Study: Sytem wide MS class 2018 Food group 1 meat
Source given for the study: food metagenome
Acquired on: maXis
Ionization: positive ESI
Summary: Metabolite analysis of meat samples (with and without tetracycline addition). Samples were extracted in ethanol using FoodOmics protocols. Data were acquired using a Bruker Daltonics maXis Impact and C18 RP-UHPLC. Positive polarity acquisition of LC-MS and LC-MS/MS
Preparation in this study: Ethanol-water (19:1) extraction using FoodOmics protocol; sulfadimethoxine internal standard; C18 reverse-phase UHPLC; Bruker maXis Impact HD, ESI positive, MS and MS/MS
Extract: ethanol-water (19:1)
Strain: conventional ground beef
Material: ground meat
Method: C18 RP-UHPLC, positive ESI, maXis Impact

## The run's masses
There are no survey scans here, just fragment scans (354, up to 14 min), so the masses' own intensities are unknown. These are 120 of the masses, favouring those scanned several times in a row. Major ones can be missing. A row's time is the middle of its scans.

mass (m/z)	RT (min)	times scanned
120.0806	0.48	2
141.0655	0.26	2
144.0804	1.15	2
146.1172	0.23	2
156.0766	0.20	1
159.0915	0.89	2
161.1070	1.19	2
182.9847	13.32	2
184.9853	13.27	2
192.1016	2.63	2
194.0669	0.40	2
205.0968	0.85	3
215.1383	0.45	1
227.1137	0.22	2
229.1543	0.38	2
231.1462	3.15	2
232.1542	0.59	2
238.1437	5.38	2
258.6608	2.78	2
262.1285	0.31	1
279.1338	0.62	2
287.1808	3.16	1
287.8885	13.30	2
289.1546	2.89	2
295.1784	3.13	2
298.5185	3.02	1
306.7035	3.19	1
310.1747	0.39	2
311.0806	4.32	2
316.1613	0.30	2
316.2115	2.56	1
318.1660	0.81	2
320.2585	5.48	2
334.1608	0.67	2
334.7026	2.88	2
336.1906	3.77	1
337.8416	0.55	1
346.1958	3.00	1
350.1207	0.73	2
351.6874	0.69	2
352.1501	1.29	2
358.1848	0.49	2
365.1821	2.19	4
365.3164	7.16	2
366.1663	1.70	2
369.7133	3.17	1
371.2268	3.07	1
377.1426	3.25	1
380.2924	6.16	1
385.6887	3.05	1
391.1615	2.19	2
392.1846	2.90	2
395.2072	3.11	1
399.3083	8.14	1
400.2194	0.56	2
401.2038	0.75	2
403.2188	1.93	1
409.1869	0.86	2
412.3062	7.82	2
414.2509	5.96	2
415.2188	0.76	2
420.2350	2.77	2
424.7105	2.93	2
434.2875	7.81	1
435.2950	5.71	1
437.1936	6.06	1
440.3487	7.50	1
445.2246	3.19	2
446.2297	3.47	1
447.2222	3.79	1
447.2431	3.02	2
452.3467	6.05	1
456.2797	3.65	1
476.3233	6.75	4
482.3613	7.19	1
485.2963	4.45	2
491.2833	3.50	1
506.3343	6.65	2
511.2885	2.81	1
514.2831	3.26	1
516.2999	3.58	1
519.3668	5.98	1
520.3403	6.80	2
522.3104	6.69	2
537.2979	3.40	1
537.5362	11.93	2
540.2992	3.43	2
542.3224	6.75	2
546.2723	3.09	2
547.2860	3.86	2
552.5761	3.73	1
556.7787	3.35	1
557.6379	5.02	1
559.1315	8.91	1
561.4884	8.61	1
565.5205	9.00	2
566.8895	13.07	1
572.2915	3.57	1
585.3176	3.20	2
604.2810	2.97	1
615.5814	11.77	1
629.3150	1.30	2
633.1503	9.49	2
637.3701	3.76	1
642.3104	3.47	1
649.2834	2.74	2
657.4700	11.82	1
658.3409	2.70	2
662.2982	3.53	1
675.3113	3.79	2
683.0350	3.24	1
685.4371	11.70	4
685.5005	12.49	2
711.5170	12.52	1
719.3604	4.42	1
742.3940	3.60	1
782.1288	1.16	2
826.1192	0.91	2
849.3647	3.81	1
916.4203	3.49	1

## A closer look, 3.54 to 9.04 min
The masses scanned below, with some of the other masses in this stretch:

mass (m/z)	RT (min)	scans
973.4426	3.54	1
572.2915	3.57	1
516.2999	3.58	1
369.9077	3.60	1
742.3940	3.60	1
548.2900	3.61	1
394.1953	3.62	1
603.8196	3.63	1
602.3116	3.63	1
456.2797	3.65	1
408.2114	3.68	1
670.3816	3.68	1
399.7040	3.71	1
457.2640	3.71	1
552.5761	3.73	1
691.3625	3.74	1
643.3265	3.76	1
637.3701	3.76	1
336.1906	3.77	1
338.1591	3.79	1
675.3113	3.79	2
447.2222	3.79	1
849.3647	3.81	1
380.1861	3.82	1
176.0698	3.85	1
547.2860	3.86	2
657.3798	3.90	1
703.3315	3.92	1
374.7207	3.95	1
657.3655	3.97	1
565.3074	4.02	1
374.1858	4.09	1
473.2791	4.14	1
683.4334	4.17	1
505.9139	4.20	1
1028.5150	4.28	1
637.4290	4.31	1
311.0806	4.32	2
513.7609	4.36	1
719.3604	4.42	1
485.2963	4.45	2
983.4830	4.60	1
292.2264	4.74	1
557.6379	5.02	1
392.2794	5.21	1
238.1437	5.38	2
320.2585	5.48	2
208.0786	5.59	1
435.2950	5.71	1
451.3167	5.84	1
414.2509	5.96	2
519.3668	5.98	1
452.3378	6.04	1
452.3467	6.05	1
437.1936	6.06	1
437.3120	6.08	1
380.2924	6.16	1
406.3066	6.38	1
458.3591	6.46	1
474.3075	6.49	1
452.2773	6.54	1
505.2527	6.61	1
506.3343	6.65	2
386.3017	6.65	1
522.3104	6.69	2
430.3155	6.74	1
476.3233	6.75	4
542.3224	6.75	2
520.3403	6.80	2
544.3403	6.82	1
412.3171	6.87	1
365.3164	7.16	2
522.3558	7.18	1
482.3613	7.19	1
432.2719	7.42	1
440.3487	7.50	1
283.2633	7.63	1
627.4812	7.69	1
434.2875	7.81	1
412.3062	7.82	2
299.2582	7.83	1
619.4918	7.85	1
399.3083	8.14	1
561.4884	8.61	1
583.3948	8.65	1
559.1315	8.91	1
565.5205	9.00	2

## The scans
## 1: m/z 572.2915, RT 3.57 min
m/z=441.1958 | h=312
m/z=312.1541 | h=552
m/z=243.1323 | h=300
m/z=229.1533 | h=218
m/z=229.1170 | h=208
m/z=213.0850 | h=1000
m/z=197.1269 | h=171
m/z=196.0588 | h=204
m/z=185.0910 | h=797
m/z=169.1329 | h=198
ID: No annotation.

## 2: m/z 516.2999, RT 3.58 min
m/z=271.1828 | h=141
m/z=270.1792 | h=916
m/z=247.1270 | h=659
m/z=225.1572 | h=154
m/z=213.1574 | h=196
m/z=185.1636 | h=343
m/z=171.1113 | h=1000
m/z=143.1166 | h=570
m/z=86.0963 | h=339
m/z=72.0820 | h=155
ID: C23H42N5O8+; most likely C23H41N5O8 as [M+H]+. No structure assigned. This scan alone may not settle the call.
Fragment ions: m/z 86.0963 C5H12N+ | m/z 185.1636 C10H21N2O+ | m/z 225.1572 C10H19N5O+• | m/z 270.1792 C13H24N3O3+

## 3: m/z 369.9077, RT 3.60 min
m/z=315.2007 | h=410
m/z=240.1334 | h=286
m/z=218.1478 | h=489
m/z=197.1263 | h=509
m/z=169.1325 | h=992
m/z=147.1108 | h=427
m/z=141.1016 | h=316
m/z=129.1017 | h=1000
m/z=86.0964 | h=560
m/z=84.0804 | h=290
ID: Small ions: 86.0964 C5H12N+, 84.0804 C5H10N+. Often a marker: 86.0964 (leucine or isoleucine immonium), 84.0804 (lysine or pipecolate immonium); isomers are possible.

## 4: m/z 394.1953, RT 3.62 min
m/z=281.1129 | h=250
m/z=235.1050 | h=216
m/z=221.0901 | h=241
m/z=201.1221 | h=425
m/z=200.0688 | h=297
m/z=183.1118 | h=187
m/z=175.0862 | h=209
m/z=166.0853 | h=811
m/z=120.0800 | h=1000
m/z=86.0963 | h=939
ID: C19H28N3O6+; most likely C19H27N3O6 as [M+H]+. No structure assigned.
Fragment ions: m/z 86.0963 C5H12N+ | m/z 120.0800 C8H10N+ | m/z 166.0853 C9H12NO2+ | m/z 175.0862 C10H11N2O+ | m/z 183.1118 C9H15N2O2+ | m/z 200.0688 C9H12O5+• | m/z 201.1221 C9H17N2O3+ | m/z 281.1129 C13H17N2O5+

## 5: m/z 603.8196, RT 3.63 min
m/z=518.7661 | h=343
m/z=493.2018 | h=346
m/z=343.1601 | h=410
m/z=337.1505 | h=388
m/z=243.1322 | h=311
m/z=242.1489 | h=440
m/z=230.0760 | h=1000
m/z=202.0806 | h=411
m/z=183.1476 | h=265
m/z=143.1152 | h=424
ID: No annotation.

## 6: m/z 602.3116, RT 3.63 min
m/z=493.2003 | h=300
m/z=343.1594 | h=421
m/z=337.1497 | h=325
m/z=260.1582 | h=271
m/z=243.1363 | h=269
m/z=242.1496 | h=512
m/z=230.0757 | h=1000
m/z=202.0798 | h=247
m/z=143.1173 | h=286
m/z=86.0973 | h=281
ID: C25H44N7O10+; most likely C25H43N7O10 as [M+H]+. No structure assigned. This scan alone may not settle the call.
Fragment ions: m/z 86.0973 C5H12N+ | m/z 143.1173 C7H15N2O+ | m/z 230.0757 C8H12N3O5+ | m/z 242.1496 C11H20N3O3+

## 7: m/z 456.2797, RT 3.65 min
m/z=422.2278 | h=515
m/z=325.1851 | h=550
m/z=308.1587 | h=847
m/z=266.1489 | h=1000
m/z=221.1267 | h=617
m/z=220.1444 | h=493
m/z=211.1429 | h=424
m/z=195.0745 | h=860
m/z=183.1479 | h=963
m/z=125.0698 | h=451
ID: Tentative composition C21H38N5O6+. This scan alone may not settle the call.
Fragment ions: m/z 125.0698 C6H9N2O+ | m/z 211.1429 C11H19N2O2+ | m/z 220.1444 C12H18N3O+ | m/z 266.1489 C13H20N3O3+ | m/z 308.1587 C15H22N3O4+ | m/z 325.1851 C15H25N4O4+

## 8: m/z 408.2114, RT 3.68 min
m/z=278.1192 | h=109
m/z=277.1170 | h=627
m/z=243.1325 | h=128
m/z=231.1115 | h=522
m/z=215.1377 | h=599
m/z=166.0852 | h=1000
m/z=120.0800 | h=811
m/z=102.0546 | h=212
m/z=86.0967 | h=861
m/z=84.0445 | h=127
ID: C20H30N3O6+; most likely C20H29N3O6 as [M+H]+. No structure assigned.
Fragment ions: m/z 84.0445 C4H6NO+ | m/z 86.0967 C5H12N+ | m/z 102.0546 C4H8NO2+ | m/z 120.0800 C8H10N+ | m/z 166.0852 C9H12NO2+ | m/z 215.1377 C10H19N2O3+ | m/z 231.1115 C13H15N2O2+ | m/z 243.1325 C11H19N2O4+ | m/z 277.1170 C14H17N2O4+
Candidates for C20H29N3O6 [M+H]+, with the chance of each: Ile-Glu-Phe, CCC(C)C(N)C(=O)NC(CCC(=O)O)C(=O)NC(Cc1ccccc1)C(=O)O (0.17) | Leu-Glu-Phe, CC(C)CC(N)C(=O)NC(CCC(=O)O)C(=O)NC(Cc1ccccc1)C(=O)O (0.13) | not listed (0.70)

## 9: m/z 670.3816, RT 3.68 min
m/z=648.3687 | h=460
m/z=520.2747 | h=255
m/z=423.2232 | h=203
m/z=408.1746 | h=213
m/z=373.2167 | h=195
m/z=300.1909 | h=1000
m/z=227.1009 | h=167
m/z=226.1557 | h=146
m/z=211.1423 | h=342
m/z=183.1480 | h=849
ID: No confident match or formula.

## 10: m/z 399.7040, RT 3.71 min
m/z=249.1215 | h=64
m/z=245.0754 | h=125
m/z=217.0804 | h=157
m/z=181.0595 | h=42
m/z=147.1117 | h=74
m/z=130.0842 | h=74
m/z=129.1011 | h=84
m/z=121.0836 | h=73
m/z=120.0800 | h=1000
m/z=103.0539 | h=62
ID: Small ions: 147.1117 C6H15N2O2+, 120.0800 C8H10N+, 103.0539 C8H7+. Often a marker: 120.0800 (phenylalanine immonium); isomers are possible.

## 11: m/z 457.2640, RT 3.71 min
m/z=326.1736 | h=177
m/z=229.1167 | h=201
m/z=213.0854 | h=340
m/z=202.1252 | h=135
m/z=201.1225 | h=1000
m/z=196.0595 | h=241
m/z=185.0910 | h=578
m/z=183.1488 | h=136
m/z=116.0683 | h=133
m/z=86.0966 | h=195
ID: Tentative composition C21H37N4O7+. This spectrum alone may not be enough to confirm it.
Fragment ions: m/z 86.0966 C5H12N+ | m/z 183.1488 C10H19N2O+ | m/z 185.0910 C8H13N2O3+ | m/z 196.0595 C9H10NO4+ | m/z 201.1225 C9H17N2O3+ | m/z 213.0854 C9H13N2O4+ | m/z 229.1167 C10H17N2O4+ | m/z 326.1736 C20H24NO3+

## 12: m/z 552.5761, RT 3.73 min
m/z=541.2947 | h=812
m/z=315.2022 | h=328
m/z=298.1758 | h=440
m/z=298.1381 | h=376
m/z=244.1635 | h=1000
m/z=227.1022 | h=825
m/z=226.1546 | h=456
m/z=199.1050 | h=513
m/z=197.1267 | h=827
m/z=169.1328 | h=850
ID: No confident match or formula.

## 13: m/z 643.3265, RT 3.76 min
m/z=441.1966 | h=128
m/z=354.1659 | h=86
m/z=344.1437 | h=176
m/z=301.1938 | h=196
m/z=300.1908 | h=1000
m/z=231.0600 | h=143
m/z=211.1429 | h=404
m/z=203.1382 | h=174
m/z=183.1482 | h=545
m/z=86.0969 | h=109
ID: Small ions: 86.0969 C5H12N+.

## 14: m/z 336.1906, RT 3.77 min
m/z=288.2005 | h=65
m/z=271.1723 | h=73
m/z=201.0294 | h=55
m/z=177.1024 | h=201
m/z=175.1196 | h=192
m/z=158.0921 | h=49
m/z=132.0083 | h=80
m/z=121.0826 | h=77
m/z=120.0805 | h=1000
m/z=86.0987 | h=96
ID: Tentative composition C18H22N7+. This spectrum alone may not be enough to confirm it.
Fragment ions: m/z 120.0805 C8H10N+

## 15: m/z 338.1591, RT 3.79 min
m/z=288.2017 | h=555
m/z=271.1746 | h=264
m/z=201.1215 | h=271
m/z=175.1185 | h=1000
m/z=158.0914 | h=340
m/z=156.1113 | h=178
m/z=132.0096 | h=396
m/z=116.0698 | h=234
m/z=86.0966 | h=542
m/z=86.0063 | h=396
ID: Small ions: 158.0914 C6H12N3O2+, 116.0698 C5H10NO2+, 86.0966 C5H12N+. Often a marker: 86.0966 (leucine or isoleucine immonium); isomers are possible.

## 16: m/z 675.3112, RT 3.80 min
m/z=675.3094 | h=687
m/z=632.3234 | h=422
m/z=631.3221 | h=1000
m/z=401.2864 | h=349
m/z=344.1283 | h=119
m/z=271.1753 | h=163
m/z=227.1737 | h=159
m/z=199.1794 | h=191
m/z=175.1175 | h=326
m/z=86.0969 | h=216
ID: Mass differences fit CO2 to 631.3221. Small ions: 86.0969 C5H12N+. Often a marker: 86.0969 (leucine or isoleucine immonium); isomers are possible.

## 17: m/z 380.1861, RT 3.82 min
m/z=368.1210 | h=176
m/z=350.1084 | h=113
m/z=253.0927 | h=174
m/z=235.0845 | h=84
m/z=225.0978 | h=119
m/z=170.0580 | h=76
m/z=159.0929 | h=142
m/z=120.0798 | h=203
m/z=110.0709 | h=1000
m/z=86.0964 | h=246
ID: Small ions: 120.0798 C8H10N+, 86.0964 C5H12N+. Often a marker: 120.0798 (phenylalanine immonium), 86.0964 (leucine or isoleucine immonium); isomers are possible.

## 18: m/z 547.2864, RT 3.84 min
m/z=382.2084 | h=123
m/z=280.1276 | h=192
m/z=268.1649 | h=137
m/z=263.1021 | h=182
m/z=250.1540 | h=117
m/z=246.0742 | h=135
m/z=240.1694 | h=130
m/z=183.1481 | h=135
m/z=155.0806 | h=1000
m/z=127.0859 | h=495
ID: The ion is C26H39N6O7+. Likely class: Polypeptides.
Fragment ions: m/z 127.0859 C6H11N2O+ | m/z 155.0806 C7H11N2O2+ | m/z 183.1481 C10H19N2O+ | m/z 240.1694 C12H22N3O2+ | m/z 250.1540 C13H20N3O2+ | m/z 268.1649 C13H22N3O3+ | m/z 280.1276 C13H18N3O4+ | m/z 382.2084 C17H28N5O5+

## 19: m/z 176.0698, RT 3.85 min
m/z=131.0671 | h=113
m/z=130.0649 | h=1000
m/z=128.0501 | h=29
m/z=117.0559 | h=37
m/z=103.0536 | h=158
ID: [M+H]+ of C10H9NO2; best candidate, uncertain: Indole-3-acetic acid, O=C(O)Cc1c[nH]c2ccccc12. Likely class: Indoles and derivatives.
Fragment ions: m/z 103.0536 C8H7+ | m/z 130.0649 C9H8N+
Candidates for C10H9NO2 [M+H]+, with the chance of each: Indole-3-acetic acid, O=C(O)Cc1c[nH]c2ccccc12 (0.55) | not listed (0.45)

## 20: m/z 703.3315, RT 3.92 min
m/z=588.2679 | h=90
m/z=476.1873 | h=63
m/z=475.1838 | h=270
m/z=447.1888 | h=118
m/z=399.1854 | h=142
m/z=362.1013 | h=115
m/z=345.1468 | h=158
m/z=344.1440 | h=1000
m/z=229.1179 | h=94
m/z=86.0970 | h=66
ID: C30H51N6O11S+; most likely C30H50N6O11S as [M+H]+. No structure assigned.
Fragment ions: m/z 86.0970 C5H12N+

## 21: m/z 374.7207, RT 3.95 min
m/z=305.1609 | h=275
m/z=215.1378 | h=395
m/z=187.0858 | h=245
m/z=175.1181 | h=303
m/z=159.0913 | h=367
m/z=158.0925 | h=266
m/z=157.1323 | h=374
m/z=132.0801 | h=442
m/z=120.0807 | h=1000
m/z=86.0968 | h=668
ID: Small ions: 159.0913 C10H11N2+, 132.0801 C9H10N+, 120.0807 C8H10N+, 86.0968 C5H12N+. Often a marker: 159.0913 (tryptophan immonium), 120.0807 (phenylalanine immonium), 86.0968 (leucine or isoleucine immonium); isomers are possible.

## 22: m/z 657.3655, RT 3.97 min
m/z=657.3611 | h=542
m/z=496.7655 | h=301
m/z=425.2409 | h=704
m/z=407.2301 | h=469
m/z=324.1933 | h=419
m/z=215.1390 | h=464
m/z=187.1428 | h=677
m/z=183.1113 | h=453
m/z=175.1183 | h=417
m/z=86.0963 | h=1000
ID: Small ions: 86.0963 C5H12N+. Often a marker: 86.0963 (leucine or isoleucine immonium); isomers are possible.

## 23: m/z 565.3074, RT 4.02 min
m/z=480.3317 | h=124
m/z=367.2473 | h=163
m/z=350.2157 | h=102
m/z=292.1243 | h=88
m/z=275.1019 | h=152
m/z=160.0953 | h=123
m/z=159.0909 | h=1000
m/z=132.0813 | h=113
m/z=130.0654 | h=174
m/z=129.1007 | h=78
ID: Small ions: 159.0909 C10H11N2+, 132.0813 C9H10N+, 130.0654 C9H8N+. Often a marker: 159.0909 (tryptophan immonium), 130.0654 (indole methylene); isomers are possible.

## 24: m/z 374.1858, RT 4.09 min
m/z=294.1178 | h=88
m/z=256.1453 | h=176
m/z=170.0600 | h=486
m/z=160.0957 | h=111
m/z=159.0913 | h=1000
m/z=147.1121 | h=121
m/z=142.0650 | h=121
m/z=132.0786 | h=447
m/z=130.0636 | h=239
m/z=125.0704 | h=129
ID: Small ions: 159.0913 C10H11N2+, 147.1121 C6H15N2O2+, 142.0650 C10H8N+. Often a marker: 159.0913 (tryptophan immonium); isomers are possible.

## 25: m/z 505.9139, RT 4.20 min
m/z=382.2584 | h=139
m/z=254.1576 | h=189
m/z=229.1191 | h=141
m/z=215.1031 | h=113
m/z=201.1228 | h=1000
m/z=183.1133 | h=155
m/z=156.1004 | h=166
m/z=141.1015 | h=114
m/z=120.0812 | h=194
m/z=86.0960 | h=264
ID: Small ions: 120.0812 C8H10N+, 86.0960 C5H12N+. Often a marker: 120.0812 (phenylalanine immonium), 86.0960 (leucine or isoleucine immonium); isomers are possible.

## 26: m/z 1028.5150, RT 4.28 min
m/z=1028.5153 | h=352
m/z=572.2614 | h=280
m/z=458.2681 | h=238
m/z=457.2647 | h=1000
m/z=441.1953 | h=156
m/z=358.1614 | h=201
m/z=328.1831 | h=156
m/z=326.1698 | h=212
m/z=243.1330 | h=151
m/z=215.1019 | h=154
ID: Tentative composition C45H74N9O18+.
Fragment ions: m/z 215.1019 C9H15N2O4+ | m/z 243.1330 C11H19N2O4+ | m/z 1028.5153 C45H74N9O18+ (precursor)

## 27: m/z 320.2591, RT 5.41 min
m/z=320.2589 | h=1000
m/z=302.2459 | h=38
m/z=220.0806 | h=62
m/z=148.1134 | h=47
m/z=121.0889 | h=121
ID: The ion is C20H34NO2+.
Fragment ions: m/z 121.0889 C8H11N+• | m/z 302.2459 C20H32NO+ | m/z 320.2589 C20H34NO2+ (precursor)

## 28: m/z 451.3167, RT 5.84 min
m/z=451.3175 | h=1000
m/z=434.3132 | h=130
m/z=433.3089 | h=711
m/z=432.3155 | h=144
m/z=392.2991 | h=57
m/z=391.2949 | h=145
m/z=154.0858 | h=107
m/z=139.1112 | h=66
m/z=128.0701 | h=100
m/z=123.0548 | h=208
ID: Tentative composition C25H43N2O5+.

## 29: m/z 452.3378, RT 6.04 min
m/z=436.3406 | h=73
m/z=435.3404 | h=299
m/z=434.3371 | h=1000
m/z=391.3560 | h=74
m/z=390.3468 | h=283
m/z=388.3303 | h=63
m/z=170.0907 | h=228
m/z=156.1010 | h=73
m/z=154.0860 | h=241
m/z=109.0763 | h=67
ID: Small ions: 109.0763 C6H9N2+.

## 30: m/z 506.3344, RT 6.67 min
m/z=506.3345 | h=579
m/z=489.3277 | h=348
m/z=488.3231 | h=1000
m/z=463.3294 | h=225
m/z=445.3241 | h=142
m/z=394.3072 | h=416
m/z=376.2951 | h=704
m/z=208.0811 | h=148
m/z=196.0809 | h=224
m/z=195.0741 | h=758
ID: Mass differences fit H2O to 488.3231, HNCO to 463.3294.

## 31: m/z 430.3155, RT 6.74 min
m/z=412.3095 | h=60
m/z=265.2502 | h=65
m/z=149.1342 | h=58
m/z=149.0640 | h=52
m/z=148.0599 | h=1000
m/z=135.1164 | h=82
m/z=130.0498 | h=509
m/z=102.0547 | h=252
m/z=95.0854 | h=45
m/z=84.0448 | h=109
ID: [M+H]+ of C23H43NO6; a weak lead is 2-(12-hydroxyoctadecanoylamino)pentanedioic acid, CCCCCCC(O)CCCCCCCCCCC(=O)NC(CCC(=O)O)C(=O)O or something close to it. Likely class: Carboxylic acids and derivatives.
Fragment ions: m/z 84.0448 C4H6NO+ | m/z 95.0854 C7H11+ | m/z 102.0547 C4H8NO2+ | m/z 130.0498 C5H8NO3+ | m/z 135.1164 C10H15+ | m/z 148.0599 C5H10NO4+
Candidates for C23H43NO6 [M+H]+, with the chance of each: 2-(12-hydroxyoctadecanoylamino)pentanedioic acid, CCCCCCC(O)CCCCCCCCCCC(=O)NC(CCC(=O)O)C(=O)O (0.33) | 3-hydroxyoctadecanoyl glutamic acid, CCCCCCCCCCCCCCCC(O)CC(=O)NC(CCC(=O)O)C(=O)O (in silico) (0.06) | not listed (0.61)

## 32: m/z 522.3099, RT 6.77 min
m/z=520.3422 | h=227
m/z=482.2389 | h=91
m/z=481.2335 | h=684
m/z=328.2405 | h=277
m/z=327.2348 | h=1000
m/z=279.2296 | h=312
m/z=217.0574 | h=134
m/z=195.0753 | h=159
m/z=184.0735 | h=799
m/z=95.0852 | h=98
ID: Small ions: 95.0852 C7H11+.

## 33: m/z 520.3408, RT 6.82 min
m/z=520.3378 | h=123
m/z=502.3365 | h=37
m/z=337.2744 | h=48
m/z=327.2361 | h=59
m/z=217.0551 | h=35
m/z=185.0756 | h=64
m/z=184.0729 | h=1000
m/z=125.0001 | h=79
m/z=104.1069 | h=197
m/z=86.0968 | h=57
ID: lysophosphatidylcholine; LPC 18:2; C26H50NO7P; [M+H]+.
Fragment ions: m/z 86.0968 C5H12N+ | m/z 104.1069 C5H14NO+ | m/z 125.0001 C2H6O4P+ | m/z 184.0729 C5H15NO4P+ | m/z 337.2744 C21H37O3+ | m/z 520.3378 C26H51NO7P+ (precursor)

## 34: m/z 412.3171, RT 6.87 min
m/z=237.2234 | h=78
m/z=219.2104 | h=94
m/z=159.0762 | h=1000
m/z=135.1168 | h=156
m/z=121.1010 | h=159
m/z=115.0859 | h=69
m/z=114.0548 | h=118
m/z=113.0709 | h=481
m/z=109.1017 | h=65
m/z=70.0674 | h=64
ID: A weak lead: FA 16:1 amide of citrulline, C22H41N3O4, [M+H]+.
Fragment ions: m/z 109.1017 C8H13+ | m/z 113.0709 C5H9N2O+ | m/z 114.0548 C5H8NO2+ | m/z 115.0859 C5H11N2O+ | m/z 121.1010 C9H13+ | m/z 135.1168 C10H15+ | m/z 159.0762 C6H11N2O3+ | m/z 219.2104 C16H27+

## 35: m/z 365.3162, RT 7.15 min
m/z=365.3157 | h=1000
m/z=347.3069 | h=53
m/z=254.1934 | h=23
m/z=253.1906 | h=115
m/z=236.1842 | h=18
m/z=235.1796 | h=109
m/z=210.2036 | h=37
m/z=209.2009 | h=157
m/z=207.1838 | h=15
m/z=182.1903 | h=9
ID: The ion is C22H41N2O2+.
Fragment ions: m/z 182.1903 C12H24N+ | m/z 209.2009 C13H25N2+ | m/z 235.1796 C14H23N2O+ | m/z 253.1906 C14H25N2O2+ | m/z 347.3069 C22H39N2O+ | m/z 365.3157 C22H41N2O2+ (precursor)

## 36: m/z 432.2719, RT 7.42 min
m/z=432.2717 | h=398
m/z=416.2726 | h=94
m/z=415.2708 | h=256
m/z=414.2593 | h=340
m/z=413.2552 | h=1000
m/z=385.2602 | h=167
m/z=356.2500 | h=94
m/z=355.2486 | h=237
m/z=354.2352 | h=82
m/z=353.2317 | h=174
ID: Tentative composition C23H39NNaO5+. This scan alone may not settle the call.
Fragment ions: m/z 353.2317 C20H33O5+ | m/z 355.2486 C20H35O5+ | m/z 385.2602 C22H36NNaO3+• | m/z 415.2708 C23H38NNaO4+• | m/z 432.2717 C23H39NNaO5+ (precursor)

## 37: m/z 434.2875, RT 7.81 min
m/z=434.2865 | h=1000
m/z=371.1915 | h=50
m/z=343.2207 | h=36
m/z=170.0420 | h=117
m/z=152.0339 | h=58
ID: C23H41NNaO5+; most likely C23H41NO5 as [M+Na]+. No structure assigned.
Fragment ions: m/z 152.0339 C7H6NO3+ | m/z 170.0420 C5H9NNaO4+ | m/z 434.2865 C23H41NNaO5+ (precursor)

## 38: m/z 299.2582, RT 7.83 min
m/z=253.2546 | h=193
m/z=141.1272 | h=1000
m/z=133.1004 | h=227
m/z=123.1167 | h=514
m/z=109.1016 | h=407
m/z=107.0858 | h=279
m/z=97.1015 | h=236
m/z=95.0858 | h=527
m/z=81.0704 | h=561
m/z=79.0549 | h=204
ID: [M+H]+ of C18H34O3; best candidate, uncertain: 10-Oxooctadecanoic acid, CCCCCCCCC(=O)CCCCCCCCC(=O)O.
Fragment ions: m/z 79.0549 C6H7+ | m/z 81.0704 C6H9+ | m/z 95.0858 C7H11+ | m/z 97.1015 C7H13+ | m/z 107.0858 C8H11+ | m/z 109.1016 C8H13+ | m/z 123.1167 C9H15+ | m/z 133.1004 C10H13+ | m/z 141.1272 C9H17O+
Candidates for C18H34O3 [M+H]+, with the chance of each: 10-Oxooctadecanoic acid, CCCCCCCCC(=O)CCCCCCCCC(=O)O (0.65) | not listed (0.35)

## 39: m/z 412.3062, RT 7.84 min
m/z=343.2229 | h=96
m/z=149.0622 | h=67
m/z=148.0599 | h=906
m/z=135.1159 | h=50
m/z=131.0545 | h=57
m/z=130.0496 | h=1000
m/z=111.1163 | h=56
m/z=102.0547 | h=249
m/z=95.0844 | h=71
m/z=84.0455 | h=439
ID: Comes out with scan 37, and the two masses fit one molecule, C23H41NO5, as [M+Na]+ there and [M+H]+ here. A weak lead: FA 18:1 amide of glutamic acid, C23H41NO5, [M+H]+.
Fragment ions: m/z 95.0844 C7H11+ | m/z 102.0547 C4H8NO2+ | m/z 111.1163 C8H15+ | m/z 130.0496 C5H8NO3+ | m/z 135.1159 C10H15+ | m/z 148.0599 C5H10NO4+

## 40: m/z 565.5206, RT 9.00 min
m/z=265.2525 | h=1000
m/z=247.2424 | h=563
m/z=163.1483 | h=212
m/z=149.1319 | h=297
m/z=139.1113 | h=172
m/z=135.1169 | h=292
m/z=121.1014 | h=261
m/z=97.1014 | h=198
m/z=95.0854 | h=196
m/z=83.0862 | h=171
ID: The ion is C36H69O4+. Likely class: Fatty Acyls.
Fragment ions: m/z 83.0862 C6H11+ | m/z 95.0854 C7H11+ | m/z 97.1014 C7H13+ | m/z 121.1014 C9H13+ | m/z 135.1169 C10H15+ | m/z 139.1113 C9H15O+ | m/z 149.1319 C11H17+ | m/z 163.1483 C12H19+ | m/z 247.2424 C18H31+ | m/z 265.2525 C18H33O+

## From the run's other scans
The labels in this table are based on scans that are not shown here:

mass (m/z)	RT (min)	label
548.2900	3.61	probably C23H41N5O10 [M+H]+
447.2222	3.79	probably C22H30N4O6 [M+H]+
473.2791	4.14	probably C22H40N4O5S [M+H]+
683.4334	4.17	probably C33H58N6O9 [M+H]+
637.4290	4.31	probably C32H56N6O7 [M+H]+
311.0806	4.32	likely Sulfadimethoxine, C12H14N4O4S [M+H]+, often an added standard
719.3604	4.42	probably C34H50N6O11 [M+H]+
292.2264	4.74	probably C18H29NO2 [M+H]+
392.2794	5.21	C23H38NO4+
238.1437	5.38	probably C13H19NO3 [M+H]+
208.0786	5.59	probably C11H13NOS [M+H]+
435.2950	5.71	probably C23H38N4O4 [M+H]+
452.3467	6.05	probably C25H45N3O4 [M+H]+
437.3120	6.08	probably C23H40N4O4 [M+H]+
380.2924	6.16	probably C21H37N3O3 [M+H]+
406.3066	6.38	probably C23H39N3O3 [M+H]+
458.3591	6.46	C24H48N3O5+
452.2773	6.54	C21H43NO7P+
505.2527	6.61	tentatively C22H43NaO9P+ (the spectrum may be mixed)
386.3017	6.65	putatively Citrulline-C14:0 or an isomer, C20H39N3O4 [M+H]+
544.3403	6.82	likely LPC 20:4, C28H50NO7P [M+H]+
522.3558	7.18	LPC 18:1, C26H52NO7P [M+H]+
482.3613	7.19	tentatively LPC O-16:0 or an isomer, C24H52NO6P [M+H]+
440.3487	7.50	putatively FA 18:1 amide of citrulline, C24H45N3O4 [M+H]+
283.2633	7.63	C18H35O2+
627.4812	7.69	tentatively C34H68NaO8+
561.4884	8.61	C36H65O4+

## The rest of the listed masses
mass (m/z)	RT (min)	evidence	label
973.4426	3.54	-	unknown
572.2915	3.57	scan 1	unknown
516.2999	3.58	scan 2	probably C23H41N5O8 [M+H]+
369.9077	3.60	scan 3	unknown
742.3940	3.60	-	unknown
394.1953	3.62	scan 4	probably C19H27N3O6 [M+H]+
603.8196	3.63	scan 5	unknown
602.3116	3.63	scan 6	probably C25H43N7O10 [M+H]+
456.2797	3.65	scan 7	tentatively C21H38N5O6+
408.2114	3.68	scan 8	probably C20H29N3O6 [M+H]+
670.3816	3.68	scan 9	unknown
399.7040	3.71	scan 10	unknown
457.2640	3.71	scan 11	tentatively C21H37N4O7+
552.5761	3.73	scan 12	unknown
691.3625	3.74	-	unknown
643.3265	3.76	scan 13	unknown
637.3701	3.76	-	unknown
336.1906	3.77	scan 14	tentatively C18H22N7+
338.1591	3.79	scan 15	unknown
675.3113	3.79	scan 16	unknown
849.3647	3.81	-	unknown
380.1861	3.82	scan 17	unknown
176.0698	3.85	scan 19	tentatively Indole-3-acetic acid, C10H9NO2 [M+H]+
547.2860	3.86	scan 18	C26H39N6O7+
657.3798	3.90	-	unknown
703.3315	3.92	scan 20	probably C30H50N6O11S [M+H]+
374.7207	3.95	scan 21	unknown
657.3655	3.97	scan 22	unknown
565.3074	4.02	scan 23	unknown
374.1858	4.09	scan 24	unknown
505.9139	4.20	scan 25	unknown
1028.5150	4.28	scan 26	tentatively C45H74N9O18+
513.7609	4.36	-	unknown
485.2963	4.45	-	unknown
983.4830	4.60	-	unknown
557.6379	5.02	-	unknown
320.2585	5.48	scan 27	C20H34NO2+
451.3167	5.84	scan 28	tentatively C25H43N2O5+
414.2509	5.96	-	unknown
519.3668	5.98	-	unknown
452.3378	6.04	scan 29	unknown
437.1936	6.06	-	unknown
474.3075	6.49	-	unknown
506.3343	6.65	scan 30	unknown
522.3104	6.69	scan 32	unknown
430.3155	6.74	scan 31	tentatively 2-(12-hydroxyoctadecanoylamino)pentanedioic acid or an isomer, C23H43NO6 [M+H]+
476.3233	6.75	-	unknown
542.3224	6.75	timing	probably [M+Na]+ of the molecule that gives 520.3403 (LPC 18:2)
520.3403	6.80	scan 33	LPC 18:2, C26H50NO7P [M+H]+
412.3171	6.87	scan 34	tentatively FA 16:1 amide of citrulline, C22H41N3O4 [M+H]+
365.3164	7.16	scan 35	C22H41N2O2+
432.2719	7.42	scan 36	tentatively C23H39NNaO5+
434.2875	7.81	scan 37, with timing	probably [M+Na]+ of the molecule that gives 412.3062 (tentatively FA 18:1 amide of glutamic acid)
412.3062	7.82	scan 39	tentatively FA 18:1 amide of glutamic acid, C23H41NO5 [M+H]+
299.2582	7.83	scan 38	tentatively 10-Oxooctadecanoic acid, C18H34O3 [M+H]+
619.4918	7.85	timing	probably [2M+Na]+ of the molecule that gives 299.2582 (tentatively 10-Oxooctadecanoic acid)
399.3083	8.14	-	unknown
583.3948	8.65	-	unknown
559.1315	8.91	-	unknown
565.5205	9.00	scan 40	C36H69O4+

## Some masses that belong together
- At 6.80 min, 2 masses probably come from one molecule, LPC 18:2 (C26H50NO7P): 520.3403 [M+H]+ and 542.3224 [M+Na]+.
- At 7.82 min, 2 masses probably come from one molecule, tentatively FA 18:1 amide of glutamic acid (C23H41NO5): 412.3062 [M+H]+ and 434.2875 [M+Na]+.
- At 7.83 min, 2 masses probably come from one molecule, tentatively 10-Oxooctadecanoic acid (C18H34O3): 299.2582 [M+H]+ and 619.4918 [2M+Na]+.